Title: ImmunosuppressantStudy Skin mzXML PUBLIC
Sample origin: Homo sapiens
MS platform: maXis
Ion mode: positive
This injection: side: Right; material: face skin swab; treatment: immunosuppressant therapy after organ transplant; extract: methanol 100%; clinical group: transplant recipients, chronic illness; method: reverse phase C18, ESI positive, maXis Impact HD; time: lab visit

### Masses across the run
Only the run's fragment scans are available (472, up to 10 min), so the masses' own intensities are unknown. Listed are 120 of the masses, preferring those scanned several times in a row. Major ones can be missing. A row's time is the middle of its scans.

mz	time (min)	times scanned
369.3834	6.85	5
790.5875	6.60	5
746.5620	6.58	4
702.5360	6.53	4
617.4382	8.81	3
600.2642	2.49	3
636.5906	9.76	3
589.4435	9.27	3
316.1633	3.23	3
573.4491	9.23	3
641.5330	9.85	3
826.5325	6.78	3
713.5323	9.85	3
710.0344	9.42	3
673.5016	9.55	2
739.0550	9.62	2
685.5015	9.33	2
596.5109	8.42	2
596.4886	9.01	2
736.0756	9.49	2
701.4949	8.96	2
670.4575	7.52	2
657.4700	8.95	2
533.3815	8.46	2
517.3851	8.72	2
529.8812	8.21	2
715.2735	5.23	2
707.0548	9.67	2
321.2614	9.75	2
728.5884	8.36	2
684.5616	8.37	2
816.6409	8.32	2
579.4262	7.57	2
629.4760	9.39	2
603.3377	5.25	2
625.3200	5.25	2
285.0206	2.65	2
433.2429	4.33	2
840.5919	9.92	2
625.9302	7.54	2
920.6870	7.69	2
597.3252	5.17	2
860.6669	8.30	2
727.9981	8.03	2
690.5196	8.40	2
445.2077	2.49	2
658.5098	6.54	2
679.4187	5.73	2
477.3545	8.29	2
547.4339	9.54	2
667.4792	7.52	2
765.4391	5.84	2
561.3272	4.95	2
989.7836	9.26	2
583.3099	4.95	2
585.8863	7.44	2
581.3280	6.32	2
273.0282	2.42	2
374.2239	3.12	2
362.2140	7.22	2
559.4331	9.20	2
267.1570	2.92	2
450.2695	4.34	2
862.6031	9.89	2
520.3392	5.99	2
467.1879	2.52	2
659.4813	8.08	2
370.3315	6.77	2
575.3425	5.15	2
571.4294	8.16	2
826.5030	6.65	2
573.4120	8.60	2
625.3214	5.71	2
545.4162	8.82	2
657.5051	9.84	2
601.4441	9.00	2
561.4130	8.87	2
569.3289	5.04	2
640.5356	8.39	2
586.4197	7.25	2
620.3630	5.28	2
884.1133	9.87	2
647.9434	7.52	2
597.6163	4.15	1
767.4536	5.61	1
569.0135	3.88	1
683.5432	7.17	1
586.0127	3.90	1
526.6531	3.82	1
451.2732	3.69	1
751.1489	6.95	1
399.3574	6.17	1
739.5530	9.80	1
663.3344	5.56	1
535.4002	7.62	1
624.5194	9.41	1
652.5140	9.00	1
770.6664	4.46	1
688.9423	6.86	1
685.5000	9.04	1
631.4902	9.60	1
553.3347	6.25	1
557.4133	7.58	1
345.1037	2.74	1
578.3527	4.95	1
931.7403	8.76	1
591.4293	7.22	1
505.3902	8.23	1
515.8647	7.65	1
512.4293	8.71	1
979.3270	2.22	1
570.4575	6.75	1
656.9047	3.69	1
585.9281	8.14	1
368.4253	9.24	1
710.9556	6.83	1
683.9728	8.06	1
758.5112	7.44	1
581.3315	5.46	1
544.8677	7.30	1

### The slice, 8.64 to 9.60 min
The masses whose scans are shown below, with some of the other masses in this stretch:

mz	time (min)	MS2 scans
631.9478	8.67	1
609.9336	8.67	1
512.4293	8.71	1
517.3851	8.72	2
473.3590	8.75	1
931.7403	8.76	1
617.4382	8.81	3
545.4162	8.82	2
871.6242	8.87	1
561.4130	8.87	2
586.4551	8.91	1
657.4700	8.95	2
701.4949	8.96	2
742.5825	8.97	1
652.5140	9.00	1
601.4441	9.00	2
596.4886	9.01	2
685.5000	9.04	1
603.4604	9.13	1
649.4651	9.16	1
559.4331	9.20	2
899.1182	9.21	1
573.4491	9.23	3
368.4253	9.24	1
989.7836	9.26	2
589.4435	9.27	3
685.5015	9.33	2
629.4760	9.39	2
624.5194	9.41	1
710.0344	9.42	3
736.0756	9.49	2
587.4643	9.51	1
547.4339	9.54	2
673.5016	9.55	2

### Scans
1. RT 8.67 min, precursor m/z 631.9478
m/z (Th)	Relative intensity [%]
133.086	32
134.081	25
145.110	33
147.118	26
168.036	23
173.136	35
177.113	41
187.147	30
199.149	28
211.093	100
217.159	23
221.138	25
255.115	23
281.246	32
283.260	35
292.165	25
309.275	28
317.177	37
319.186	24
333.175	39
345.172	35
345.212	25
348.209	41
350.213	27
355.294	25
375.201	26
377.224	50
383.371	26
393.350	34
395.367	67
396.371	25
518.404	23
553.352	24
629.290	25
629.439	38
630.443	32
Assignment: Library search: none. Formula: undetermined. Low-mass fragments fit 147.118 C11H15+, 134.081 C5H12NO3+.

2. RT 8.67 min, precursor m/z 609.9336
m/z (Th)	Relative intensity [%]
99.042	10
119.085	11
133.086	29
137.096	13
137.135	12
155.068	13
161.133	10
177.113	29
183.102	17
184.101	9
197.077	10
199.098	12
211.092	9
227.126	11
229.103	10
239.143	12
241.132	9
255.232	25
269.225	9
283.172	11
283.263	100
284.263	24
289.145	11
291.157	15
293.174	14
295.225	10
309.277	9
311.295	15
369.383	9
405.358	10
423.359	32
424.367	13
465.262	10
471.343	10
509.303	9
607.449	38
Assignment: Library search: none. Formula: undetermined. Low-mass fragments fit 161.133 C12H17+, 119.085 C9H11+.

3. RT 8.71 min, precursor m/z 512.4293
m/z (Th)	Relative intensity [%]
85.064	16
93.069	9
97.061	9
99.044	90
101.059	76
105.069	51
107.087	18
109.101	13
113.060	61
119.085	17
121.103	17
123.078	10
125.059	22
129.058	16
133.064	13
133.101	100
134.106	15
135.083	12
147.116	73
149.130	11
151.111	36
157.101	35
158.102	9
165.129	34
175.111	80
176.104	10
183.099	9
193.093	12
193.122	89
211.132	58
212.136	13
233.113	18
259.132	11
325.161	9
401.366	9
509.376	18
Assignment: C30H58NO5+; most likely C30H54O5 as [M+NH4]+. No structure assigned. (p = 0.75).
Annotated peaks:
85.064 C5H9O+
99.044 C5H7O2+
109.101 C8H13+
113.060 C6H9O2+
119.085 C9H11+
125.059 C7H9O2+
133.064 C9H9O+
147.116 C11H15+
151.111 C10H15O+
157.101 C12H13+
175.111 C12H15O+
193.122 C12H17O2+
211.132 C12H19O3+

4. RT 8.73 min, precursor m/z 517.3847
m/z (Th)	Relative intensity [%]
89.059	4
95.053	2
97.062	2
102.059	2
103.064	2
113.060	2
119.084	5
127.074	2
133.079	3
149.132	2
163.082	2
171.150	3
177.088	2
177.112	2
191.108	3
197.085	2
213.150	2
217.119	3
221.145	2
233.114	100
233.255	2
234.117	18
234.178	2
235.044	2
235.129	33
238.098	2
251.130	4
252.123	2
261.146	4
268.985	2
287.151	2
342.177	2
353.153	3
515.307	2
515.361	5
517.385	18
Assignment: Elutes with scan 3, and together they fit one molecule, C30H54O5, as [M+NH4]+ there and [M+Na]+ here. That would make the ion C30H54NaO5+.
Annotated peaks:
233.114 C12H18NaO3+
235.129 C12H20NaO3+
517.385 precursor

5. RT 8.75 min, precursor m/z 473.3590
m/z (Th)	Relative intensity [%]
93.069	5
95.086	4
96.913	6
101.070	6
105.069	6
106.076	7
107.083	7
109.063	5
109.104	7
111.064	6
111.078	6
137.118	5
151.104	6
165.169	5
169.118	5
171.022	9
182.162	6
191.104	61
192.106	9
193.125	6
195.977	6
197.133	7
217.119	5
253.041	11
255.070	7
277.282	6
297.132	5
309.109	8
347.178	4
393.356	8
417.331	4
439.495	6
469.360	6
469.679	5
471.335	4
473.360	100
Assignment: Best ion formula, uncertain: C28H50NaO4+. (p = 0.53).
Annotated peaks:
95.086 C7H11+
109.063 C5H10NaO+
111.078 C5H12NaO+
191.104 C10H16NaO2+
197.133 C15H17+
217.119 C12H18NaO2+
473.360 precursor

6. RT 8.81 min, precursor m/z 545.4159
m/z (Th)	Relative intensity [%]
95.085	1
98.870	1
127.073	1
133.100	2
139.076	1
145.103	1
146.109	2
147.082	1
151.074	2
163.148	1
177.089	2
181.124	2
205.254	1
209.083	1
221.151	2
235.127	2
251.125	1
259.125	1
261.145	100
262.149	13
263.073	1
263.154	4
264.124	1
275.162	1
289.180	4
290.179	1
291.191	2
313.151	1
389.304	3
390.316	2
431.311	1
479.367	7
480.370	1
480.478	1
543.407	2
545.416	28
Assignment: Best ion formula, uncertain: C32H58NaO5+. (p = 0.80).
Annotated peaks:
261.145 C14H22NaO3+
289.180 C18H25O3+
545.416 precursor

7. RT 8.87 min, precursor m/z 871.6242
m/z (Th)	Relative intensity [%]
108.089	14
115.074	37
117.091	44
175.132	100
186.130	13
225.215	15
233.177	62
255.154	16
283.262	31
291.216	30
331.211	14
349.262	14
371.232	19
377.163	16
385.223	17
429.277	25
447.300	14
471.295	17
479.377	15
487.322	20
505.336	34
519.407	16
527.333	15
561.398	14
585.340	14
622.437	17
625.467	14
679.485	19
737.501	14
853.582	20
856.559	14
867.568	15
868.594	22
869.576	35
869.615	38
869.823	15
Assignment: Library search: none. Formula: undetermined. Low-mass fragments fit 117.091 C6H13O2+.

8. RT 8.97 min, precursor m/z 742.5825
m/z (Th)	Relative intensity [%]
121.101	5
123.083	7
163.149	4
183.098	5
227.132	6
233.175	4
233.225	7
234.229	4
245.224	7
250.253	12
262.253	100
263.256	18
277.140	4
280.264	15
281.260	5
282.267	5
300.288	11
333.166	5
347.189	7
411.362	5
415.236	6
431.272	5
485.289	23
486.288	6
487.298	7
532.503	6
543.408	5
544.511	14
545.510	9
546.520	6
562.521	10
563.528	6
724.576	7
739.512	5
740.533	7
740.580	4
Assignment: C42H80NO9+; most likely C42H79NO9 as [M+H]+. No structure assigned. (p = 0.94). Likely class: Sphingolipids.
Annotated peaks:
121.101 C9H13+
163.149 C12H19+
233.175 C12H25O4+
250.253 C17H32N+
262.253 C18H32N+
280.264 C18H34NO+
300.288 C18H38NO2+
415.236 C21H35O8+
544.511 C36H66NO2+
545.510 C40H65+
562.521 C36H68NO3+
724.576 C42H78NO8+ (loss of H2O)

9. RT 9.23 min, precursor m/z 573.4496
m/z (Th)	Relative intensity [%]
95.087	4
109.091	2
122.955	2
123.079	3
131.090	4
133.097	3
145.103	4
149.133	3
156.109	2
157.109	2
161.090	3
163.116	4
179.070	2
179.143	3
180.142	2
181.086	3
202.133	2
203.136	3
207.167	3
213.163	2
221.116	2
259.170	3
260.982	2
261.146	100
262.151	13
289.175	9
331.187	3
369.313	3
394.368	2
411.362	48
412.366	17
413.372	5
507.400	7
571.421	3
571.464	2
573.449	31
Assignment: Best ion formula, uncertain: C36H61O5+. This scan alone may not settle the call.

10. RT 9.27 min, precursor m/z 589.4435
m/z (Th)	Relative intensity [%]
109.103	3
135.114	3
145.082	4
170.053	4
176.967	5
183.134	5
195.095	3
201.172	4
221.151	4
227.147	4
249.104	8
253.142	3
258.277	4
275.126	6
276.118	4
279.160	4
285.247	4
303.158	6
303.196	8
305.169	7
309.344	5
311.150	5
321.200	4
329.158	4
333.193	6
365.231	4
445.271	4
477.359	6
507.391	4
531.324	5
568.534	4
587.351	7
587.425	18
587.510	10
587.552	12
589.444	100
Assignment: Best ion formula, uncertain: C36H61O6+. This scan alone may not settle the call.

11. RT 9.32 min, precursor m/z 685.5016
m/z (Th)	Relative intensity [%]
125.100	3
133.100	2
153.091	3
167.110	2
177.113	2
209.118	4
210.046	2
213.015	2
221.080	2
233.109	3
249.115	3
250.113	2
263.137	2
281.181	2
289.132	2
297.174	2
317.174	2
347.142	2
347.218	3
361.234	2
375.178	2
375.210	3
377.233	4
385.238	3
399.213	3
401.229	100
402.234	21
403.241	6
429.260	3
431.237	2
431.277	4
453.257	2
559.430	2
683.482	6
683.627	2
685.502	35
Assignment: Best ion formula, uncertain: C40H70NaO7+. (p = 0.64).
Annotated peaks:
209.118 C12H17O3+
377.233 C22H33O5+
401.229 C22H34NaO5+
685.502 precursor

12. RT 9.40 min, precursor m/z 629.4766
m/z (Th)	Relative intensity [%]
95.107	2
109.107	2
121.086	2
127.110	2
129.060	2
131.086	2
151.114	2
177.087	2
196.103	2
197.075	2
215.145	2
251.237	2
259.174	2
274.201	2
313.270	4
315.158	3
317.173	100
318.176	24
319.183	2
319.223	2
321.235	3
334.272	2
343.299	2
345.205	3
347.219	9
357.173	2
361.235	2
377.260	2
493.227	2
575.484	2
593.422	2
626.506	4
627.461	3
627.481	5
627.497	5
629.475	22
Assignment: C37H66NaO6+; most likely C37H66O6 as [M+Na]+. No structure assigned. Another ion of the same compound would help confirm this. (p = 0.77).
Annotated peaks:
347.219 C19H32NaO4+
629.475 precursor

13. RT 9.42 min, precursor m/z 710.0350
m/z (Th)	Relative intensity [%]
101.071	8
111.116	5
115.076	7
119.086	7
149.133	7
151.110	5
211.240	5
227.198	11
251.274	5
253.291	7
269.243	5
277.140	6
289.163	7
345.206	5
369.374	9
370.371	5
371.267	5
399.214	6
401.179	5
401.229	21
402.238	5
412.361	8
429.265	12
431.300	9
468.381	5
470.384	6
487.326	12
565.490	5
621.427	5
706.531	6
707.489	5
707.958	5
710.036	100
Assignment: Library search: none. Formula: undetermined. Low-mass fragments fit 149.133 C11H17+, 119.086 C9H11+, 115.076 C6H11O2+, 111.116 C8H15+, 101.071 C4H9N2O+.

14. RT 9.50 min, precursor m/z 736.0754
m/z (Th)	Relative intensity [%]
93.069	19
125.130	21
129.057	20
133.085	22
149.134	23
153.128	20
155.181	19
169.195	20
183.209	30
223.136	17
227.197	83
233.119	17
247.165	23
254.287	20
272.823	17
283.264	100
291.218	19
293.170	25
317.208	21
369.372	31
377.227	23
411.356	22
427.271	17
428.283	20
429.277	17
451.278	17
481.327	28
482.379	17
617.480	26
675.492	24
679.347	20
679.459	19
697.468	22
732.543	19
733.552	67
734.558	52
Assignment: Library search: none. Formula: undetermined. Low-mass fragments fit 169.195 C12H25+, 153.128 C10H17O+.

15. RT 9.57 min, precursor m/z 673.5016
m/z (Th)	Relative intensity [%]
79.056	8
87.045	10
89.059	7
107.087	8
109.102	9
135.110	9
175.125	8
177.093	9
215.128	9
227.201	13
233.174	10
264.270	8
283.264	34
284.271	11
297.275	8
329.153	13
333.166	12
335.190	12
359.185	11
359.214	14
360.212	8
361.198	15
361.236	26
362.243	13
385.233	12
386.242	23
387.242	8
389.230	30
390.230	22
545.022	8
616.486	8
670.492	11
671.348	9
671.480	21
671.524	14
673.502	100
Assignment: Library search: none. Formula: undetermined. Low-mass fragments fit 109.102 C8H13+, 89.059 C4H9O2+, 87.045 C4H7O2+. Commonly read as 89.059 (polyethylene glycol unit), though other structures fit.

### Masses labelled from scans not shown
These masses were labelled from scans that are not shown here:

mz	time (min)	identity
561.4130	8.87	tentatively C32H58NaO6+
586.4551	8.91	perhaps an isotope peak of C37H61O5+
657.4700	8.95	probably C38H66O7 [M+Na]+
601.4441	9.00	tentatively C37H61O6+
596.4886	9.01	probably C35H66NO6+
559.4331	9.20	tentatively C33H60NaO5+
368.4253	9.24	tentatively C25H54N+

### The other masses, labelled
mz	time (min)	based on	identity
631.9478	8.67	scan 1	unknown
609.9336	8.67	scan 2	unknown
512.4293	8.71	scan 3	probably C30H54O5 [M+NH4]+
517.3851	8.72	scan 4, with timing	probably [M+Na]+ of the molecule that gives 512.4293 (C30H54O5)
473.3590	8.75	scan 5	tentatively C28H50NaO4+
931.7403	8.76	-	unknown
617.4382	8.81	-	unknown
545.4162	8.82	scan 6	tentatively C32H58NaO5+
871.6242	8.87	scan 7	unknown
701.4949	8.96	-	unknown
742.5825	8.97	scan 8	probably C42H79NO9 [M+H]+
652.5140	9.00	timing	probably [M+NH4]+ of the molecule that gives 657.4700 (C38H66O7)
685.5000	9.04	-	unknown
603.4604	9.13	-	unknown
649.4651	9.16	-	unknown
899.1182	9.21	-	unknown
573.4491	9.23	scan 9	tentatively C36H61O5+
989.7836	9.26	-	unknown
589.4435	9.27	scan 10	tentatively C36H61O6+
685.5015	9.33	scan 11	tentatively C40H70NaO7+
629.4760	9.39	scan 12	probably C37H66O6 [M+Na]+
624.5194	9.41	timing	probably [M+NH4]+ of the molecule that gives 629.4760 (C37H66O6)
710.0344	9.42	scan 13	unknown
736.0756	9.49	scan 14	unknown
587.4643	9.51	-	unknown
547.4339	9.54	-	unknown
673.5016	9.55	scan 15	unknown

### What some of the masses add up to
- At 8.71 min, 2 masses probably come from one molecule, C30H54O5: 512.4293 [M+NH4]+ and 517.3851 [M+Na]+.
- At 8.95 min, 2 masses probably come from one molecule, C38H66O7: 657.4700 [M+Na]+ and 652.5140 [M+NH4]+.
- At 9.39 min, 2 masses probably come from one molecule, C37H66O6: 629.4760 [M+Na]+ and 624.5194 [M+NH4]+.